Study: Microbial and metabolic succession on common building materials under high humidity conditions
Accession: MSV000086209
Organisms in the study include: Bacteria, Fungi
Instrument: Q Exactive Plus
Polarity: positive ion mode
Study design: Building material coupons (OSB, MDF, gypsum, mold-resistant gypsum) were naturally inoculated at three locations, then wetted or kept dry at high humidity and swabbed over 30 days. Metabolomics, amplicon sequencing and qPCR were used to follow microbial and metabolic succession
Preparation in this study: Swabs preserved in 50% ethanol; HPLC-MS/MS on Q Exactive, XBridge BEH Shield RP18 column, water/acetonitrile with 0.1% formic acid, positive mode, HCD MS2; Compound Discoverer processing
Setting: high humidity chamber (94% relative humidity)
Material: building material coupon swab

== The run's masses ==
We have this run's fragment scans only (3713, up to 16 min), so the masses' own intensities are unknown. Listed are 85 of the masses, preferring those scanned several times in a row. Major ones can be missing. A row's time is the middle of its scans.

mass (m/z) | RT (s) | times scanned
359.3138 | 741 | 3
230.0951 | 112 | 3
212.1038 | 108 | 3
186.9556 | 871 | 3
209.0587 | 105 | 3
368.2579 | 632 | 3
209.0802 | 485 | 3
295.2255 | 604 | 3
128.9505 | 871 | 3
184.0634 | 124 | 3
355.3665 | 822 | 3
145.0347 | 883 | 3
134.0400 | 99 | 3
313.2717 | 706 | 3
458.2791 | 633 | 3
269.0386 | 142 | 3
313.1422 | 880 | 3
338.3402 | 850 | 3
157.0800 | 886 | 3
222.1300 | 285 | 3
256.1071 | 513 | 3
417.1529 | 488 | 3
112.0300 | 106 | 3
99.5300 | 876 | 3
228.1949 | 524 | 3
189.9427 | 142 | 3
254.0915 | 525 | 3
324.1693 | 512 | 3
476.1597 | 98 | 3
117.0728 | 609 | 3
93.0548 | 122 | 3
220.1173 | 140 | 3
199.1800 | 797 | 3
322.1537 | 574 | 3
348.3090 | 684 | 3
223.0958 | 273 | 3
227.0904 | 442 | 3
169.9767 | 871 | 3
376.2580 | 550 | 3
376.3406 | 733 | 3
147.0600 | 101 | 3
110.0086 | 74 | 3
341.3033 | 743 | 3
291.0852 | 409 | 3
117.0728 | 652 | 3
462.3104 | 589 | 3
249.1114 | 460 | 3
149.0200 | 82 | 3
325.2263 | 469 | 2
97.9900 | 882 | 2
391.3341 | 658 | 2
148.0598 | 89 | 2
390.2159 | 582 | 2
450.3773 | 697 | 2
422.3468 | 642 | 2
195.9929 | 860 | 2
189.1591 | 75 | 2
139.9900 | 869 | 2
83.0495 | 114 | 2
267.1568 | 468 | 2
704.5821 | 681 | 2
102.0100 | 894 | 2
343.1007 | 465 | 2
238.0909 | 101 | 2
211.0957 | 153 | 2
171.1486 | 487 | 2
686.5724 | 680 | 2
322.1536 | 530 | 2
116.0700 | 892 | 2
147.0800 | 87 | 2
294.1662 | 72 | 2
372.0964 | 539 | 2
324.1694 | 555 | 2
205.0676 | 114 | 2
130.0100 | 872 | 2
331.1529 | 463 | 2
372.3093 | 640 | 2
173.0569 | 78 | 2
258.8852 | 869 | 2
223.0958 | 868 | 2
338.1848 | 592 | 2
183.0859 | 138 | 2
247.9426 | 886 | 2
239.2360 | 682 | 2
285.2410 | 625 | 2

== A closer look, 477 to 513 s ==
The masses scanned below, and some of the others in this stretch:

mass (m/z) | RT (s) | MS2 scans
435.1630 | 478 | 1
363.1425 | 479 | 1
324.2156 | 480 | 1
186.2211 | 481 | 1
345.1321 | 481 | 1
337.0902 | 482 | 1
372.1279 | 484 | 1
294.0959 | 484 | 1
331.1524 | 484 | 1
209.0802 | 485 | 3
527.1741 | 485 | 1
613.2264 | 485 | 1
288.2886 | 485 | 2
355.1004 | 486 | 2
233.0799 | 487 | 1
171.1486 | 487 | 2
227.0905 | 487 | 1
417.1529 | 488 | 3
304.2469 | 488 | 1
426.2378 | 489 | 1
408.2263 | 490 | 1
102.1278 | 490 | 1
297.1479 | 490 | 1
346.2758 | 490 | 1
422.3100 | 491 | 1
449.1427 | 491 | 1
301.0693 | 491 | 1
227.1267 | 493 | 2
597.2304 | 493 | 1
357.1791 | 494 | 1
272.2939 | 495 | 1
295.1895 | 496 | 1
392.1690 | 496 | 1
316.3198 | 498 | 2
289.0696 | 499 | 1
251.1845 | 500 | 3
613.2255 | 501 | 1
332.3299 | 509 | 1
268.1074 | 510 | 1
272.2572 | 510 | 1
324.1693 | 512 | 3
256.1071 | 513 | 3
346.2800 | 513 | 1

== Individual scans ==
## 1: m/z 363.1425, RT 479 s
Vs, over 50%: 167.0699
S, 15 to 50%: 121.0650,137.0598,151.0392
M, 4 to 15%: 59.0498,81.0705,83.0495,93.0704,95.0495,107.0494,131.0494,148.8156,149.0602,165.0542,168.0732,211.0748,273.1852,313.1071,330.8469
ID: Ion formula C19H23O7+; adduct and structure open.
Peak assignments: 59.0498: C3H7O+ | 81.0705: C6H9+ | 83.0495: C5H7O+ | 93.0704: C7H9+ | 95.0495: C6H7O+ | 107.0494: C7H7O+ | 121.0650: C8H9O+ | 131.0494: C9H7O+ | 137.0598: C8H9O2+ | 149.0602: C9H9O2+ | 151.0392: C8H7O3+ | 165.0542: C9H9O3+ | 167.0699: C9H11O3+ | 211.0748: C14H11O2+ | 313.1071: C18H17O5+

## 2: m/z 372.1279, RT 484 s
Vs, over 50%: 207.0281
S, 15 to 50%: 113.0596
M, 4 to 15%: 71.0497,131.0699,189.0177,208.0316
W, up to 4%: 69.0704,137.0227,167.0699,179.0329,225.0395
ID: Ion formula C16H22NO9+; adduct and structure open.
Peak assignments: 71.0497: C4H7O+ | 113.0596: C6H9O2+ | 131.0699: C6H11O3+ | 207.0281: C10H7O5+

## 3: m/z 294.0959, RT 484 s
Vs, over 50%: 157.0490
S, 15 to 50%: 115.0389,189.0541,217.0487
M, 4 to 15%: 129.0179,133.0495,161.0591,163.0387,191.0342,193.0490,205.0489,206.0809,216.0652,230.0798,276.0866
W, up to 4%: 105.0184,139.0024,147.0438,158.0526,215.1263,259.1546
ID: Tentative composition C14H16NO6+.
Peak assignments: 115.0389: C5H7O3+ | 129.0179: C5H5O4+ | 133.0495: C5H9O4+ | 157.0490: C7H9O4+ | 161.0591: C10H9O2+ | 163.0387: C9H7O3+ | 189.0541: C11H9O3+ | 191.0342: C10H7O4+ | 193.0490: C10H9O4+ | 205.0489: C11H9O4+ | 206.0809: C11H12NO3+ | 216.0652: C12H10NO3+ | 217.0487: C12H9O4+ | 230.0798: C13H12NO3+ | 276.0866: C14H14NO5+

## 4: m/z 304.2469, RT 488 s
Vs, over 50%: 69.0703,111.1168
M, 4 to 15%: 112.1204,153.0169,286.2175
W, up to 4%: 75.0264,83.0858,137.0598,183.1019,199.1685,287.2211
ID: [M+NH4]+ of C16H30O4, probably 2,2,4-Trimethyl-1,3-pentadienol diisobutyrate, CC(C)C(=O)OCC(C)(C)C(OC(=O)C(C)C)C(C)C. Class: Carboxylic acids and derivatives.
Ranked candidates for C16H30O4 [M+NH4]+: 88% 2,2,4-Trimethyl-1,3-pentadienol diisobutyrate, CC(C)C(=O)OCC(C)(C)C(OC(=O)C(C)C)C(C)C | 12% none of these
Peak assignments: 69.0703: C5H9+ | 111.1168: C8H15+

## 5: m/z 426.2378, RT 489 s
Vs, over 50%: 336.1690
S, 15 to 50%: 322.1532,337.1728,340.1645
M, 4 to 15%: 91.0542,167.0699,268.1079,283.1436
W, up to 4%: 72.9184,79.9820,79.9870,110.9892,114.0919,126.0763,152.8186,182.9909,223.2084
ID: Ion C24H32N3O4+, likely [M+H]+ of C24H31N3O4; structure open. Class: Carboxylic acids and derivatives.
Ranked candidates for C24H31N3O4 [M+H]+: 26% Dihydroxyisoechinulin a, C=CC(C)(C)c1[nH]c2ccc(CC(O)C(C)(C)O)cc2c1C=C1NC(=O)C(C)NC1=O | 16% Rubrumazine B, C=CC(C)(C)c1[nH]c2c(CC(O)C(C)(C)O)cccc2c1C=C1NC(=O)C(C)NC1=O | 58% none of these
Peak assignments: 91.0542: C7H7+ | 167.0699: C9H11O3+ | 268.1079: C15H14N3O2+ | 283.1436: C17H19N2O2+ | 322.1532: C19H20N3O2+ | 336.1690: C20H22N3O2+ | 340.1645: C19H22N3O3+

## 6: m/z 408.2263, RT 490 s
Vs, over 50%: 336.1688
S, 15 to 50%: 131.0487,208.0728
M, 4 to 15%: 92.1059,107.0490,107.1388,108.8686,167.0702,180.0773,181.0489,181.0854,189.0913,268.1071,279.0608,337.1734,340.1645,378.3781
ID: Tentative composition C24H30N3O3+. This ion alone may not settle the call.
Peak assignments: 107.0490: C7H7O+ | 131.0487: C9H7O+ | 167.0702: C9H11O3+ | 180.0773: C8H10N3O2+ | 181.0489: C7H7N3O3+• | 181.0854: C10H13O3+ | 189.0913: C12H13O2+ | 268.1071: C15H14N3O2+ | 336.1688: C20H22N3O2+ | 340.1645: C19H22N3O3+

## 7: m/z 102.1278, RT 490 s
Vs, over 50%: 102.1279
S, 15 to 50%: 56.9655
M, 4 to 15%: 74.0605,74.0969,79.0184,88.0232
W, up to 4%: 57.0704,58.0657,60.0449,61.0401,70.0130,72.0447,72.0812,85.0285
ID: Tentative composition C6H16N+.

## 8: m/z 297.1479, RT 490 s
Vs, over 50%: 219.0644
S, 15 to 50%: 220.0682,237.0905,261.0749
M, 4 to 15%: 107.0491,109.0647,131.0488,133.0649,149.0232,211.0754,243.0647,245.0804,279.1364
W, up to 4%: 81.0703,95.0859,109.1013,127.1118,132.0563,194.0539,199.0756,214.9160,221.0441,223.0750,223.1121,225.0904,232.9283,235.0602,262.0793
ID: Ion C19H21O3+, likely [M+H]+ of C19H20O3; structure open. Much of the strong signal is not assigned to this ion.

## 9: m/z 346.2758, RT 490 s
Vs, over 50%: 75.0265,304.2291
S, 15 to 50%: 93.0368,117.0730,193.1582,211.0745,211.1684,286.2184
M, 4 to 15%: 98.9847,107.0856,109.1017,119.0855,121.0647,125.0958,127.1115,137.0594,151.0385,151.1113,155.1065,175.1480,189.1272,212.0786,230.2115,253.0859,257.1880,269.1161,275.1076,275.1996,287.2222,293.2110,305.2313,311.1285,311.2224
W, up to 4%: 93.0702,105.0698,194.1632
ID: Tentative composition C19H40NO2S+. A better scan would help confirm this.
Peak assignments: 75.0265: C3H7S+ | 93.0368: C3H9OS+ | 107.0856: C8H11+ | 109.1017: C8H13+ | 117.0730: C6H13S+ | 119.0855: C9H11+ | 121.0647: C8H9O+ | 125.0958: C8H13O+ | 127.1115: C8H15O+ | 151.1113: C10H15O+ | 155.1065: C9H15O2+ | 175.1480: C13H19+ | 211.1684: C13H23O2+ | 230.2115: C13H28NO2+ | 286.2184: C16H32NOS+ | 304.2291: C16H34NO2S+

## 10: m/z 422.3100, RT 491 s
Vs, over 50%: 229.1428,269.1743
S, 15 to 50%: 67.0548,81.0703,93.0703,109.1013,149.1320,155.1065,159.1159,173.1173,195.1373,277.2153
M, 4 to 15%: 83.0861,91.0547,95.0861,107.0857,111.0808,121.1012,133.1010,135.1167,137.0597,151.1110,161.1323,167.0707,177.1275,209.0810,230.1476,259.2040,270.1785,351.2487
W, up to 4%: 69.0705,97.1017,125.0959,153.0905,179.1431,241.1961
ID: Tentatively the lipid MG 18:1;O3 (C21H40O7, [M+NH4]+).
Peak assignments: 67.0548: C5H7+ | 81.0703: C6H9+ | 83.0861: C6H11+ | 91.0547: C7H7+ | 93.0703: C7H9+ | 95.0861: C7H11+ | 107.0857: C8H11+ | 109.1013: C8H13+ | 111.0808: C7H11O+ | 121.1012: C9H13+ | 133.1010: C10H13+ | 135.1167: C10H15+ | 137.0597: C8H9O2+ | 149.1320: C11H17+ | 151.1110: C10H15O+ | 155.1065: C9H15O2+ | 159.1159: C12H15+ | 161.1323: C12H17+ | 167.0707: C9H11O3+ | 173.1173: C9H17O3+ | 177.1275: C12H17O+ | 195.1373: C12H19O2+ | 209.0810: C11H13O4+ | 229.1428: C12H21O4+ | 259.2040: C18H27O+ | 277.2153: C18H29O2+

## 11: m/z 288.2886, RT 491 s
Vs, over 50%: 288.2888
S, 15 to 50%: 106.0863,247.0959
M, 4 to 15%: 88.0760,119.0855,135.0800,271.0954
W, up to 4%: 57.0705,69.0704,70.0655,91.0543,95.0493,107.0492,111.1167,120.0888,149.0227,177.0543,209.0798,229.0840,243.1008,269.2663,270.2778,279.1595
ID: Ion formula C17H38NO2+; adduct and structure open.

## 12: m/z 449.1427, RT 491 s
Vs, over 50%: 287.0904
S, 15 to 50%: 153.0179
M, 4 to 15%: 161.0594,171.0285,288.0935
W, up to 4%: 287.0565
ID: [M+H]+ of C22H24O10; probably Isosakuranin, COc1ccc(C2CC(=O)c3c(O)cc(OC4OC(CO)C(O)C(O)C4O)cc3O2)cc1 or a near isomer. Class: Flavonoids.
Ranked candidates for C22H24O10 [M+H]+: 10% Isosakuranin, COc1ccc(C2CC(=O)c3c(O)cc(OC4OC(CO)C(O)C(O)C4O)cc3O2)cc1 | 90% none of these
Peak assignments: 153.0179: C7H5O4+ | 161.0594: C10H9O2+ | 171.0285: C7H7O5+ | 287.0904: C16H15O5+

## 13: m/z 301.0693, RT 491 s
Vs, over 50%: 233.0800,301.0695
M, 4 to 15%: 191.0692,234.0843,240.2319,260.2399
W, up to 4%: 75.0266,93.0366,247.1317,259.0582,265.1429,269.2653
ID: Ion formula C16H13O6+; adduct and structure open.

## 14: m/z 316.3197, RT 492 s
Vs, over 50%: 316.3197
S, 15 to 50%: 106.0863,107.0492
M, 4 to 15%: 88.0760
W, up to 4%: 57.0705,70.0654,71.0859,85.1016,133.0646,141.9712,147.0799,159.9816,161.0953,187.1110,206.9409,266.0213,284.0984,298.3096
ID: Ion formula C19H42NO2+; adduct and structure open. Class: Fatty Acyls.
Peak assignments: 71.0859: C5H11+ | 316.3197: C19H42NO2+ precursor

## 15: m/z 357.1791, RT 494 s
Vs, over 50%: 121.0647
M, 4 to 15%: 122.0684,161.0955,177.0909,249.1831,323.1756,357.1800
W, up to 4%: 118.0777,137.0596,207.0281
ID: Ion C20H25N2O4+, likely [M+H]+ of C20H24N2O4; structure open.
Peak assignments: 121.0647: C8H9O+ | 161.0955: C11H13O+ | 177.0909: C11H13O2+ | 357.1800: C20H25N2O4+ precursor

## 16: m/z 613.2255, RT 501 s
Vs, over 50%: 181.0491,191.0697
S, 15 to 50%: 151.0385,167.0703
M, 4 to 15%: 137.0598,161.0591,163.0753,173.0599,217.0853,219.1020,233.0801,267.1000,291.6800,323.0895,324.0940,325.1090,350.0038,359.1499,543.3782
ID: Ion C32H37O12+, likely [M+H]+ of C32H36O12; structure open. Class: Furanoid lignans.
Peak assignments: 137.0598: C8H9O2+ | 151.0385: C8H7O3+ | 161.0591: C10H9O2+ | 163.0753: C10H11O2+ | 167.0703: C9H11O3+ | 173.0599: C11H9O2+ | 181.0491: C9H9O4+ | 191.0697: C11H11O3+ | 217.0853: C13H13O3+ | 219.1020: C13H15O3+ | 233.0801: C13H13O4+ | 267.1000: C17H15O3+ | 323.0895: C19H15O5+ | 359.1499: C20H23O6+

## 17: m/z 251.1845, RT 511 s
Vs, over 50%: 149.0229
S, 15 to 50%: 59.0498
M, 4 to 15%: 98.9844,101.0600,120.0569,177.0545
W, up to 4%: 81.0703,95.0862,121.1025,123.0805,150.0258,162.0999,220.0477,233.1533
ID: Tentative composition C12H27O5+. The call may need more than this one scan. Much of the strong signal is not assigned to this ion.

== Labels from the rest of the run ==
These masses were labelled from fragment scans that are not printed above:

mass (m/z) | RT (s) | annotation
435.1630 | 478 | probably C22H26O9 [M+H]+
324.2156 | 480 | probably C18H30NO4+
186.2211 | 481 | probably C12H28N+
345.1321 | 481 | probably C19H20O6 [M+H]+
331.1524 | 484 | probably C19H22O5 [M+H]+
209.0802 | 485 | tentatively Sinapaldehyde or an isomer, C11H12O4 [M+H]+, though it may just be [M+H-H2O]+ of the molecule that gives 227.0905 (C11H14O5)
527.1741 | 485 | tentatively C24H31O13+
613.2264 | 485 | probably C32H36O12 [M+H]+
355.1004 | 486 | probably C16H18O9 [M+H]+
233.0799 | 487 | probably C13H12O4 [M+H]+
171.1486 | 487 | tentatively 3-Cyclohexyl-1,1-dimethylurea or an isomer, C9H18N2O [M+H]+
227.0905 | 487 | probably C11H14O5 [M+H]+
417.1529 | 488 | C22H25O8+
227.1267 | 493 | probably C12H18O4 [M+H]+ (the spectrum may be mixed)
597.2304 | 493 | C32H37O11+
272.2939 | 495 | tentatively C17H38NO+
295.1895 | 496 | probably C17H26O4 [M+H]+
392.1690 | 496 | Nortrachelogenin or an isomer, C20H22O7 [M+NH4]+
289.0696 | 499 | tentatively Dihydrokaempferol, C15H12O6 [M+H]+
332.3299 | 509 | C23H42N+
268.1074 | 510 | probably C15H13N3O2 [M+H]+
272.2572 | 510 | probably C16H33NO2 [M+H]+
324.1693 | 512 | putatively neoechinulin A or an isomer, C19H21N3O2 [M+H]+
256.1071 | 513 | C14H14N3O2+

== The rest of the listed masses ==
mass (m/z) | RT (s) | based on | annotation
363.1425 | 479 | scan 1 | C19H23O7+
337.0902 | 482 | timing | probably [M+H-H2O]+ of the molecule that gives 355.1004 (C16H18O9)
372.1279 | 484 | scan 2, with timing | probably [M+NH4]+ of the molecule that gives 355.1004 (C16H18O9)
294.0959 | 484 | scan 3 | tentatively C14H16NO6+
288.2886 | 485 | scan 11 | probably C17H38NO2+
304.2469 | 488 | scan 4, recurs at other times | likely 2,2,4-Trimethyl-1,3-pentadienol diisobutyrate, C16H30O4 [M+NH4]+, usually a lab contaminant (perhaps background, or a peak's tail)
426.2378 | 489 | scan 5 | probably C24H31N3O4 [M+H]+
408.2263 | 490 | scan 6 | tentatively C24H30N3O3+
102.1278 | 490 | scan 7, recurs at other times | tentatively C6H16N+ (perhaps background, or a peak's tail)
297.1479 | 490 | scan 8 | probably C19H20O3 [M+H]+ (the spectrum may be mixed)
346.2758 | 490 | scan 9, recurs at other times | tentatively C19H40NO2S+ (perhaps background, or a peak's tail)
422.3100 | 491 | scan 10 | tentatively MG 18:1;O3, C21H40O7 [M+NH4]+
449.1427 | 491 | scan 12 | likely Isosakuranin or an isomer, C22H24O10 [M+H]+
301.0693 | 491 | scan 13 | C16H13O6+
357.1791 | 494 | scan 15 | probably C20H24N2O4 [M+H]+
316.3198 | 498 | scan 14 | C19H42NO2+
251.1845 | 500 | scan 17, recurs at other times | tentatively C12H27O5+ (the spectrum may be mixed) (perhaps background, or a peak's tail)
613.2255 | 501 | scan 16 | probably C32H36O12 [M+H]+
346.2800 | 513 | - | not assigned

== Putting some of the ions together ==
- At 486 s, 3 masses probably come from one molecule, C16H18O9: 355.1004 [M+H]+, 372.1279 [M+NH4]+ and 337.0902 [M+H-H2O]+.